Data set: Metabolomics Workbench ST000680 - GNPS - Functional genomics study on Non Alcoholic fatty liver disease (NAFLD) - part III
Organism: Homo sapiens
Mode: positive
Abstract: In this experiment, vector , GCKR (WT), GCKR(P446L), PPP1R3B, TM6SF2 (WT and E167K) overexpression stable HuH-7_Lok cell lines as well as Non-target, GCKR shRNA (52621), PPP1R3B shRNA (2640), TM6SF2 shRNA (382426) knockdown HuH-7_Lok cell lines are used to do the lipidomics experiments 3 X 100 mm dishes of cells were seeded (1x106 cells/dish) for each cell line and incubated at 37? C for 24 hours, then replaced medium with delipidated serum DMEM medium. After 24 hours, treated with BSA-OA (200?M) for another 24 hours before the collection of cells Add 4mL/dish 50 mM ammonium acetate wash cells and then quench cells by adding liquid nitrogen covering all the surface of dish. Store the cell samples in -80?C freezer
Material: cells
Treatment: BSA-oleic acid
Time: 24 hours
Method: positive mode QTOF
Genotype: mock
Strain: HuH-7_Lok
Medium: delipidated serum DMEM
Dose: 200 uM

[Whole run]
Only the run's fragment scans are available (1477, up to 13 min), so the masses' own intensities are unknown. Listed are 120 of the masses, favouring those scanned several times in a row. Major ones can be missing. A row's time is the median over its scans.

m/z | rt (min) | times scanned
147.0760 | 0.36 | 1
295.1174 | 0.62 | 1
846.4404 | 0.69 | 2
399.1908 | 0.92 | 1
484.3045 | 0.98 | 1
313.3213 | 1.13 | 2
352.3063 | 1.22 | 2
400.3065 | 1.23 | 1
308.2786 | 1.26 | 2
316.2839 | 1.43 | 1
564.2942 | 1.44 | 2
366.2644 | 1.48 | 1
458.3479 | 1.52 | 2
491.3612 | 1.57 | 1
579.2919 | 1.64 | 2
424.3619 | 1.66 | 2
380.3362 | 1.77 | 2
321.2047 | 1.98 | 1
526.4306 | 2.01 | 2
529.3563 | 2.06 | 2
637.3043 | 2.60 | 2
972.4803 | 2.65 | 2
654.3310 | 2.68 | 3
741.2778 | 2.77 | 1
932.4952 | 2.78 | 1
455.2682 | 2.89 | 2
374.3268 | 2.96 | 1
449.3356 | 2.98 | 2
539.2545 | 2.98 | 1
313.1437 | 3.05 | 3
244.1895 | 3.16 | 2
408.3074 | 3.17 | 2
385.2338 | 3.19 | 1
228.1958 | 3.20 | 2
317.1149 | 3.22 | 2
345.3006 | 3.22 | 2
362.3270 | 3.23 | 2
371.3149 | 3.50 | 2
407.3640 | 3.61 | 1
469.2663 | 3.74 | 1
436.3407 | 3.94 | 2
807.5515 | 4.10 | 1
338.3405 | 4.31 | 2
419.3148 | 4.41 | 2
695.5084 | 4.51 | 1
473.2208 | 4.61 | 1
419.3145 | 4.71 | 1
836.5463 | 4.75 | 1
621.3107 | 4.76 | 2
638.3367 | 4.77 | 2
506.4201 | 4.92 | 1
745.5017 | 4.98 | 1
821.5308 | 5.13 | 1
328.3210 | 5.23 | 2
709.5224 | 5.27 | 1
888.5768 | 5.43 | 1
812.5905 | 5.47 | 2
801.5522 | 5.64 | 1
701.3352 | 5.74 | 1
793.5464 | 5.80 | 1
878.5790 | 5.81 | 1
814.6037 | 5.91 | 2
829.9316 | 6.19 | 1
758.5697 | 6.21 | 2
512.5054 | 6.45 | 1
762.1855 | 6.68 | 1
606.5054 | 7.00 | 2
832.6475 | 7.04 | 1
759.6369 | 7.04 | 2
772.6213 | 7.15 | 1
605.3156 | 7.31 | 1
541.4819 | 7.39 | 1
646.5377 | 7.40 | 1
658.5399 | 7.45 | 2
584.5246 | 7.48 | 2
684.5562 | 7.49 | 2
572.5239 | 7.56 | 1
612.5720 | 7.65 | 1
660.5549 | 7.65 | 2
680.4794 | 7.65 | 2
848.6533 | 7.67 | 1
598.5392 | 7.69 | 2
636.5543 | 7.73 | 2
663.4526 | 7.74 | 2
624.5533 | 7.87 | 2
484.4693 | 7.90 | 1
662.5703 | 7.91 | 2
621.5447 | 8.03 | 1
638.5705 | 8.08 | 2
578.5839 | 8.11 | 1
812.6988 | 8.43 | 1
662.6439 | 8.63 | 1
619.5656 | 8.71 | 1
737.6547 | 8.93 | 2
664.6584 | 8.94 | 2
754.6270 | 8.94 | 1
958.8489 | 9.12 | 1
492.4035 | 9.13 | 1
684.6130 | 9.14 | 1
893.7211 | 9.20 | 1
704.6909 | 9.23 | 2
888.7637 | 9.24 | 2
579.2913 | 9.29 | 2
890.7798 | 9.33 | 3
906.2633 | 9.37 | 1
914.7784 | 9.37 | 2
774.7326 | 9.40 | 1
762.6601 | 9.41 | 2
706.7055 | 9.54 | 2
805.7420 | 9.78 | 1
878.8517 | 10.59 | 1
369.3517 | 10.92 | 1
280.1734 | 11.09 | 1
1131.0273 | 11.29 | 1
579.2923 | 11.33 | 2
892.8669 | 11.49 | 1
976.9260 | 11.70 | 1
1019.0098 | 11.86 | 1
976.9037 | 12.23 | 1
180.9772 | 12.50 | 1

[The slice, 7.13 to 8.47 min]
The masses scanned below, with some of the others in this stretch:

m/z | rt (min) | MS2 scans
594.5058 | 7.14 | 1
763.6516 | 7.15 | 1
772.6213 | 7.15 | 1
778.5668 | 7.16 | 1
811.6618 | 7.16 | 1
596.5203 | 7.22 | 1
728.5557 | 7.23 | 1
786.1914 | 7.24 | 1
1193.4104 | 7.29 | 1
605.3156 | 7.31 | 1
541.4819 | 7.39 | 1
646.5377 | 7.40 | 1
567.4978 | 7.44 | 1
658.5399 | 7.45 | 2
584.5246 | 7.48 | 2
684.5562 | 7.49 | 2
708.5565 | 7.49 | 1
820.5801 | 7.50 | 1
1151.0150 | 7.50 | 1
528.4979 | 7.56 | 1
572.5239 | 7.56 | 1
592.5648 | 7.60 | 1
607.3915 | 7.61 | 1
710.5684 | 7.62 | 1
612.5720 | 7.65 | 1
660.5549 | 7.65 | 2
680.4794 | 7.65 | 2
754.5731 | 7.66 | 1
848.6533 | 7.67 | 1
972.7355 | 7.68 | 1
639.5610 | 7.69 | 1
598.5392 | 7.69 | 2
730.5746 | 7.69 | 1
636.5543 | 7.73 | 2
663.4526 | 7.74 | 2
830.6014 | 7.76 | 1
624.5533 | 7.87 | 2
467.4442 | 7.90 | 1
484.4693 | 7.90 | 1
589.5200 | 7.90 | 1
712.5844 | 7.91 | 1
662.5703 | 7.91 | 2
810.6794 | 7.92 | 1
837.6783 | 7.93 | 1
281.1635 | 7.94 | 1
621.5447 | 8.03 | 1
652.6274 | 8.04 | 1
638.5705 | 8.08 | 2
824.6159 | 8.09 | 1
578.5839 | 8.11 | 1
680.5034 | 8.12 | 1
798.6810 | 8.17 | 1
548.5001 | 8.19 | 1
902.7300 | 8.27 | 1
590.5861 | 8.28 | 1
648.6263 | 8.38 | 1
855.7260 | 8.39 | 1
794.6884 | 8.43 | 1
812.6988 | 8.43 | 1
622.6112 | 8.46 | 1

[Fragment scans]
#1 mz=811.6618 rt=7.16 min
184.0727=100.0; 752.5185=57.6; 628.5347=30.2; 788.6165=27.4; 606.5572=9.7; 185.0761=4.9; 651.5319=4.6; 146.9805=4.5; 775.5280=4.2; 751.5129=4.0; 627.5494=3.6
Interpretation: Likely formula C47H91N2O6P ([M+H]+, ion C47H92N2O6P+).

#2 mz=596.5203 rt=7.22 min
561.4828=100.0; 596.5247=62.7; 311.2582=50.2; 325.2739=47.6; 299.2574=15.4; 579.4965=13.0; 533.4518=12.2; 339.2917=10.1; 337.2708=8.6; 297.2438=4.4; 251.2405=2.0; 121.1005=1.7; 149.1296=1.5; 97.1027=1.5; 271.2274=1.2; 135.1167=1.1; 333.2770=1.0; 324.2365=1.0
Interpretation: Composition C36H70NO5+; not identified further. Likely class: Glycerolipids.
Assigned peaks:
  297.2438 C18H33O3+
  299.2574 C18H35O3+
  311.2582 C19H35O3+
  325.2739 C20H37O3+
  339.2917 C21H39O3+
  579.4965 C36H67O5+ (loss of NH3)
  596.5247 C36H70NO5+ precursor

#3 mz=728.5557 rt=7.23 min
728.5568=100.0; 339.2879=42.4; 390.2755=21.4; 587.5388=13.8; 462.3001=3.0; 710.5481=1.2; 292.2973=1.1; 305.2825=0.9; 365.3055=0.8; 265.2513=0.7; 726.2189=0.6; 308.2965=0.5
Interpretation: A weak lead: PE O-36:3, C41H78NO7P, [M+H]+.
Assigned peaks:
  339.2879 C21H39O3+
  390.2755 C20H41NO4P+
  462.3001 C23H45NO6P+
  587.5388 C39H71O3+
  728.5568 C41H79NO7P+ precursor

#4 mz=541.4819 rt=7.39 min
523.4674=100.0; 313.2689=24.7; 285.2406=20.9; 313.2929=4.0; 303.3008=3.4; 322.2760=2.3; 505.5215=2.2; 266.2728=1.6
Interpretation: Tentative composition C33H65O5+. Another ion of the same compound would help confirm this.

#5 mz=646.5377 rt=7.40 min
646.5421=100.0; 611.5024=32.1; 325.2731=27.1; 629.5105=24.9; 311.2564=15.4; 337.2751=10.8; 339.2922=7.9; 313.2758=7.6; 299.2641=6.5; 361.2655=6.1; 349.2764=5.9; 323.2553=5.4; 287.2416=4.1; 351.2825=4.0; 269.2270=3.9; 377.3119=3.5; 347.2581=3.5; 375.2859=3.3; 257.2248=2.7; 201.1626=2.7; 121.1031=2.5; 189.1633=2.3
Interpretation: Tentative composition C40H72NO5+.
Assigned peaks:
  189.1633 C14H21+
  201.1626 C15H21+
  257.2248 C19H29+
  269.2270 C20H29+
  311.2564 C19H35O3+
  325.2731 C20H37O3+
  337.2751 C21H37O3+
  339.2922 C24H37N+•
  347.2581 C22H35O3+
  349.2764 C25H35N+•
  611.5024 C40H67O4+ (loss of H2O + NH3)
  629.5105 C40H69O5+ (loss of NH3)
  646.5421 C40H72NO5+ precursor

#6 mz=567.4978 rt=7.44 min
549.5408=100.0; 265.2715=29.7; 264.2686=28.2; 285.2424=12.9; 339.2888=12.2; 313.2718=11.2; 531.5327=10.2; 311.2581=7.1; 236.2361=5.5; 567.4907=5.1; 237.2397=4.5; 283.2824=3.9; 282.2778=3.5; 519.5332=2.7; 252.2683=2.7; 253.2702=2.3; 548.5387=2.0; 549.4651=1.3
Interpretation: Composition C35H67O5+; not identified further. Some main peaks are unassigned, so the spectrum may be mixed.

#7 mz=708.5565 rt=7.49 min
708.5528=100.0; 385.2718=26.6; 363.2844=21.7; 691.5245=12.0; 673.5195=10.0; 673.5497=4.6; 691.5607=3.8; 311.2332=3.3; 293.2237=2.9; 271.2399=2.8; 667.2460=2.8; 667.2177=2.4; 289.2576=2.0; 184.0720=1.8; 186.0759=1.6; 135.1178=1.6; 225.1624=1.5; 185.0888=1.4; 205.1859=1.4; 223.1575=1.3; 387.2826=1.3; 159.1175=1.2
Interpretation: Tentative composition C45H74NO5+. This scan alone may not settle the call.

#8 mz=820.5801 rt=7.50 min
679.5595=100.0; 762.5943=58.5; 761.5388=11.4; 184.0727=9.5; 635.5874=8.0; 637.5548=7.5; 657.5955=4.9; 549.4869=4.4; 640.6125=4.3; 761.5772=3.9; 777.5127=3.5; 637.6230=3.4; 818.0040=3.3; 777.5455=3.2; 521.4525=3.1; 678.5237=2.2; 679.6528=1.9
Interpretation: Tentative composition C47H83NO8P+.
Assigned peaks:
  184.0727 C5H15NO4P+
  549.4869 C35H65O4+
  761.5388 C44H76NO7P+•
  762.5943 C46H83O6P+•

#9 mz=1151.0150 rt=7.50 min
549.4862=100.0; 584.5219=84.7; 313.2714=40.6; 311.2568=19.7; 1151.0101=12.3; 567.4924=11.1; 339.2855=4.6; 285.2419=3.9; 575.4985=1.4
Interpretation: Composition C70H136NO10+; not identified further. Another ion of the same compound would help confirm this. Some main peaks are unassigned, so the spectrum may be mixed.

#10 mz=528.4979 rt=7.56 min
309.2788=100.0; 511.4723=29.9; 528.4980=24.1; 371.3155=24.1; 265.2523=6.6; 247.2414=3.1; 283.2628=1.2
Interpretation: Likely formula C32H62O4 ([M+NH4]+, ion C32H66NO4+). Some main peaks are unassigned, so the spectrum may be mixed.

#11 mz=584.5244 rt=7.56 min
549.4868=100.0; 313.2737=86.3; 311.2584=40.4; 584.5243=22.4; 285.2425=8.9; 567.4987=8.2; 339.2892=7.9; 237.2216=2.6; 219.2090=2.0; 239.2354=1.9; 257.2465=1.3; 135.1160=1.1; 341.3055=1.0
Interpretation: [M+NH4]+ of DG 16:0_16:1, C35H66O5 (rule-based lipid annotation).
Assigned peaks:
  285.2425 C17H33O3+
  311.2584 C19H35O3+
  313.2737 C19H37O3+
  339.2892 C21H39O3+
  549.4868 C35H65O4+ (loss of H2O + NH3)
  567.4987 C35H67O5+ (loss of NH3)
  584.5243 C35H70NO5+ precursor

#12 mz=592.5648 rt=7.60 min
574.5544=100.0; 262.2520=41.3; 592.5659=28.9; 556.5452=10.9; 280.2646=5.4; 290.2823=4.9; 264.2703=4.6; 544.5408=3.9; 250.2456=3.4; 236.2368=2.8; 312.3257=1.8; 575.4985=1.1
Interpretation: A weak lead: Cer 38:2;O2, C38H73NO3, [M+H]+.
Assigned peaks:
  262.2520 C18H32N+
  264.2703 C18H34N+
  280.2646 C18H34NO+
  290.2823 C20H36N+
  556.5452 C38H70NO+ (loss of 2 H2O)
  574.5544 C38H72NO2+ (loss of H2O)
  592.5659 C38H74NO3+ precursor

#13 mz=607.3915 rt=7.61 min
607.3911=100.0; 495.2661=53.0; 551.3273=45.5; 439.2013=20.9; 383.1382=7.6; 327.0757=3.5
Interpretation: Likely formula C38H55O4P ([M+H]+, ion C38H56O4P+).
Assigned peaks:
  383.1382 C22H24O4P+
  439.2013 C26H32O4P+
  495.2661 C30H40O4P+
  551.3273 C34H48O4P+ (loss of C4H8)
  607.3911 C38H56O4P+ precursor
Ranked candidates for C38H55O4P [M+H]+:
  CC(C)(C)c1ccc(OP(=O)(Oc2ccc(C(C)(C)C)cc2C(C)(C)C)Oc2ccc(C(C)(C)C)cc2C(C)(C)C)cc1 (in silico) 0.12
  (2-tert-butylphenyl) bis(2,4-ditert-butylphenyl) phosphate, CC(C)(C)c1ccc(OP(=O)(Oc2ccccc2C(C)(C)C)Oc2ccc(C(C)(C)C)cc2C(C)(C)C)c(C(C)(C)C)c1 0.04
  CC(C)(C)CC(C)(C)c1ccc(OP(=O)(Oc2ccc(C(C)(C)C)cc2)Oc2ccc(C(C)(C)CC(C)(C)C)cc2)cc1 (in silico) 0.03
  other 0.81

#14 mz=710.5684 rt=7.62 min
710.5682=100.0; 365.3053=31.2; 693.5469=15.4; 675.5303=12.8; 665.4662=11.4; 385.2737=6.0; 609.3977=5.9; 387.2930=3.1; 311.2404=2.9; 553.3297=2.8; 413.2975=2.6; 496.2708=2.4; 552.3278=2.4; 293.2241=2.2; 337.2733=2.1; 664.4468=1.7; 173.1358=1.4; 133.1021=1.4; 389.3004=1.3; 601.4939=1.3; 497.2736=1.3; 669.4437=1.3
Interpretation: diacylglycerol; DG 20:2_22:6; C45H72O5; [M+NH4]+.
Assigned peaks:
  133.1021 C10H13+
  337.2733 C21H37O3+
  365.3053 C23H41O3+
  385.2737 C25H37O3+
  601.4939 C42H65O2+
  675.5303 C45H71O4+ (loss of H2O + NH3)
  693.5469 C45H73O5+ (loss of NH3)
  710.5682 C45H76NO5+ precursor

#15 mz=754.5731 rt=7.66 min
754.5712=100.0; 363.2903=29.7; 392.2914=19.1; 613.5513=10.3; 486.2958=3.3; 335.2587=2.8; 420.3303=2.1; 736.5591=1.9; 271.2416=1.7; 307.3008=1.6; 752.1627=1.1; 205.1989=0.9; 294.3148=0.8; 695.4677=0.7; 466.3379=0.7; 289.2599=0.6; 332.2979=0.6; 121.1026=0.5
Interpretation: A weak lead: PE O-38:4, C43H80NO7P, [M+H]+.
Assigned peaks:
  271.2416 C20H31+
  307.3008 C21H39O+
  335.2587 C21H35O3+
  363.2903 C23H39O3+
  392.2914 C20H43NO4P+
  486.2958 C25H45NO6P+
  736.5591 C43H79NO6P+ (loss of H2O)
  754.5712 C43H81NO7P+ precursor

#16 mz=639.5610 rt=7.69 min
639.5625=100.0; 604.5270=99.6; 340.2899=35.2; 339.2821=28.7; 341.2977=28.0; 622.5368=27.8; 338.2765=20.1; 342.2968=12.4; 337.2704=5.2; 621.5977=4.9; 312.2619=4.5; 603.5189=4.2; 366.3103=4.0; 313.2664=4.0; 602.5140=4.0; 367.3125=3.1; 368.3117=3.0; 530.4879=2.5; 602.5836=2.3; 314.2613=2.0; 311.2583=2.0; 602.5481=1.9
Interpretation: Precursor loses NH3 to 622.5368, H2O + NH3 to 604.5270.

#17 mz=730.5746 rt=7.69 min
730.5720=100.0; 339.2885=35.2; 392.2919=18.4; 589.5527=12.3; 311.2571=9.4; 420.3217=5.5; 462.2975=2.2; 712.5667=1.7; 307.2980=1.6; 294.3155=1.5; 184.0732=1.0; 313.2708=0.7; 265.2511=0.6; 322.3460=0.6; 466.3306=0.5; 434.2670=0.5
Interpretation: A weak lead: PE O-36:2, C41H80NO7P, [M+H]+.
Assigned peaks:
  294.3155 C20H40N+
  307.2980 C21H39O+
  311.2571 C19H35O3+
  339.2885 C21H39O3+
  392.2919 C20H43NO4P+
  420.3217 C22H47NO4P+
  462.2975 C23H45NO6P+
  589.5527 C39H73O3+
  712.5667 C41H79NO6P+ (loss of H2O)
  730.5720 C41H81NO7P+ precursor

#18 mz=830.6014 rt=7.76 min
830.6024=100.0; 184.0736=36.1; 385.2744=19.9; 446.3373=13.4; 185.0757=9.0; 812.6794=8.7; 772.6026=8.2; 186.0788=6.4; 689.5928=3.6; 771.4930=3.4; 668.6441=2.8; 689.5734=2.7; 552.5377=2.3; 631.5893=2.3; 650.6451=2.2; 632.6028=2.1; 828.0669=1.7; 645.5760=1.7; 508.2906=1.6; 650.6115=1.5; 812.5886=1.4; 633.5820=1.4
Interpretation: Tentative composition C49H85NO7P+.
Assigned peaks:
  184.0736 C5H15NO4P+
  385.2744 C25H37O3+
  446.3373 C24H49NO4P+
  552.5377 C35H70NO3+
  772.6026 C47H83NO5P+ (loss of C2H2O2)
  830.6024 C49H85NO7P+ precursor

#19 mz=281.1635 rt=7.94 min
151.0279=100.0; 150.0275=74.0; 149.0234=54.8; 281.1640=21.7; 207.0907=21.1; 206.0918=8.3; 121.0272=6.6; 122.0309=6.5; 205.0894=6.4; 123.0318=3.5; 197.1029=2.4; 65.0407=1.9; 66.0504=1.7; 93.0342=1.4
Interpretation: Tentative composition C16H23O4+. The selected precursor is its M+2 isotope peak.

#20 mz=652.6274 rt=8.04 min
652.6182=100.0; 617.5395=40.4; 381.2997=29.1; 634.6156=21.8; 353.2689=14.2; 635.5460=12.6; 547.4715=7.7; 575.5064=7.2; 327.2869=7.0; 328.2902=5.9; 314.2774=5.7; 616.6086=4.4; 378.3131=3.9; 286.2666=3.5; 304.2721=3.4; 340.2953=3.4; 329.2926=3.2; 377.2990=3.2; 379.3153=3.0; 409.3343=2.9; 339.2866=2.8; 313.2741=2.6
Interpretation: Precursor loses H2O to 634.6156, 2 H2O to 616.6086.

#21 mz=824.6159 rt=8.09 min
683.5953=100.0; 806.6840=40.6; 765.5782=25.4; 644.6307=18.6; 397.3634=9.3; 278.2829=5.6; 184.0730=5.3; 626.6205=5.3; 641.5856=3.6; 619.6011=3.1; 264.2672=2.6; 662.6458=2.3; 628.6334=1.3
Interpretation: Tentative composition C47H87NO8P+.
Assigned peaks:
  184.0730 C5H15NO4P+
  278.2829 C19H36N+
  644.6307 C43H82NO2+
  683.5953 C45H79O4+
  765.5782 C45H82O7P+ (loss of C2H5NO)

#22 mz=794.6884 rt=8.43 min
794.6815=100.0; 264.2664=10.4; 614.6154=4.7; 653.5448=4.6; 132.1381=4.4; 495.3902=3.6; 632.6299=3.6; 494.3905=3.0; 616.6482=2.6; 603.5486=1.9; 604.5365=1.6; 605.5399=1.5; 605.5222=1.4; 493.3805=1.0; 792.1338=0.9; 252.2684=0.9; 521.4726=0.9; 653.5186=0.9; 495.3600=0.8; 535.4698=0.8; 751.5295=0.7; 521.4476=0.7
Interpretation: Tentative composition C48H92NO7+. This scan alone may not settle the call.

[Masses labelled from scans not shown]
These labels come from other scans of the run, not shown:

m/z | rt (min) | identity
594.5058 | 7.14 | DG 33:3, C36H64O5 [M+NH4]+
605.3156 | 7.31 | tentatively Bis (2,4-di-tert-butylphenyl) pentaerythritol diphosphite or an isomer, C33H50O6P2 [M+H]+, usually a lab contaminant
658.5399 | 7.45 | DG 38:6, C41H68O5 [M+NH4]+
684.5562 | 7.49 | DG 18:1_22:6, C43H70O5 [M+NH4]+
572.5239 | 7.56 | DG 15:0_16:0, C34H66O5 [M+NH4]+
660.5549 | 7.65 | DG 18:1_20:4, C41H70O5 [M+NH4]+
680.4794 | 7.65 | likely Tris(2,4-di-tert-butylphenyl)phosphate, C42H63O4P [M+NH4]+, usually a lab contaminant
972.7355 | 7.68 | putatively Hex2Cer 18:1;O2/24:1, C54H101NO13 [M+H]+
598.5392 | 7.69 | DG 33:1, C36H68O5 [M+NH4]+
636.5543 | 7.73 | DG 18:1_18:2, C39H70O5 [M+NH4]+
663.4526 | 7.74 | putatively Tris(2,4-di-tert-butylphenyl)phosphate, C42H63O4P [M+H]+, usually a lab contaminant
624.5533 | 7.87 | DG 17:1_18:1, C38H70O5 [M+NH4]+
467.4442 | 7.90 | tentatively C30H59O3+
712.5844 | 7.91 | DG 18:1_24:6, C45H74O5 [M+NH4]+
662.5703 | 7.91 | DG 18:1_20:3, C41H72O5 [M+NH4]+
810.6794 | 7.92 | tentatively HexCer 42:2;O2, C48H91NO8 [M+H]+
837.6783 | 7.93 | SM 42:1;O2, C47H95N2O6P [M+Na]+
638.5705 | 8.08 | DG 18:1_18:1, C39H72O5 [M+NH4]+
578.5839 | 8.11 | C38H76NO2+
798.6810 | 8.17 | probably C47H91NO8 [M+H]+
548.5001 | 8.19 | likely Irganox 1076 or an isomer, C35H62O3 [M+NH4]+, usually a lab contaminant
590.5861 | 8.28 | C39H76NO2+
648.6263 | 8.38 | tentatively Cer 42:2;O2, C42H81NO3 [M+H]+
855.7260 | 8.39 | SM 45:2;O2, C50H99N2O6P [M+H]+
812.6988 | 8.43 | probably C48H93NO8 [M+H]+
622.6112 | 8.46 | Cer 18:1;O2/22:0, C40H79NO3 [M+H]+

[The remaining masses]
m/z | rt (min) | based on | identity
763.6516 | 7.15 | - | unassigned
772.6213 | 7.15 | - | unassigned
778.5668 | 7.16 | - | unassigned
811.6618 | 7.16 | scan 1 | probably C47H91N2O6P [M+H]+
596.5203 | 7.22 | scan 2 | C36H70NO5+
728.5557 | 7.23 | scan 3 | tentatively PE O-36:3, C41H78NO7P [M+H]+
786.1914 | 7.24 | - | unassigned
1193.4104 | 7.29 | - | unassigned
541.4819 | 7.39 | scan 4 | tentatively C33H65O5+
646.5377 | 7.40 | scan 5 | tentatively C40H72NO5+
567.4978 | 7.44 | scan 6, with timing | probably [M+H]+ of the molecule that gives 584.5246 (DG 16:0_16:1)
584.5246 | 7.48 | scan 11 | DG 16:0_16:1, C35H66O5 [M+NH4]+
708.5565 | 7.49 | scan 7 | tentatively C45H74NO5+
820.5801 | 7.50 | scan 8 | tentatively C47H83NO8P+
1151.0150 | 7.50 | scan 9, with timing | probably [2M+NH4]+ of the molecule that gives 584.5246 (DG 16:0_16:1)
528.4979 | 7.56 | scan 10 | probably C32H62O4 [M+NH4]+ (the spectrum may be mixed)
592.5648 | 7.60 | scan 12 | tentatively Cer 38:2;O2, C38H73NO3 [M+H]+
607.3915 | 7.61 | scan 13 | probably C38H55O4P [M+H]+
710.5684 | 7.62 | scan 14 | DG 20:2_22:6, C45H72O5 [M+NH4]+
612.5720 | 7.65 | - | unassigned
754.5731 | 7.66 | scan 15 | tentatively PE O-38:4, C43H80NO7P [M+H]+
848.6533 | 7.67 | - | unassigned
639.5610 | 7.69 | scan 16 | unassigned
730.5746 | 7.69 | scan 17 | tentatively PE O-36:2, C41H80NO7P [M+H]+
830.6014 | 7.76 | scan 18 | tentatively C49H85NO7P+
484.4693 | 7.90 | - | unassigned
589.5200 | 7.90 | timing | probably [M+H-H2O]+ of the molecule that gives 624.5533 (DG 17:1_18:1)
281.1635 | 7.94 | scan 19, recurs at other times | perhaps an isotope peak of C16H23O4+ (perhaps background, or a peak's tail)
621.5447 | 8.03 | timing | probably [M+H]+ of the molecule that gives 638.5705 (DG 18:1_18:1)
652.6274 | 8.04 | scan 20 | unassigned
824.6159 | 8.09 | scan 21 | tentatively C47H87NO8P+
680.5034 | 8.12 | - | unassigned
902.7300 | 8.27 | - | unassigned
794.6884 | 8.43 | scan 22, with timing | probably [M+H-H2O]+ of the molecule that gives 812.6988 (C48H93NO8)

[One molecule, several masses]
- At 7.48 min, 3 masses probably come from one molecule, DG 16:0_16:1 (C35H66O5): 584.5246 [M+NH4]+, 567.4978 [M+H]+ and 1151.0150 [2M+NH4]+.
- At 7.87 min, 2 masses probably come from one molecule, DG 17:1_18:1 (C38H70O5): 624.5533 [M+NH4]+ and 589.5200 [M+H-H2O]+.
- At 8.08 min, 2 masses probably come from one molecule, DG 18:1_18:1 (C39H72O5): 638.5705 [M+NH4]+ and 621.5447 [M+H]+.
- At 8.43 min, 2 masses probably come from one molecule, C48H93NO8: 812.6988 [M+H]+ and 794.6884 [M+H-H2O]+.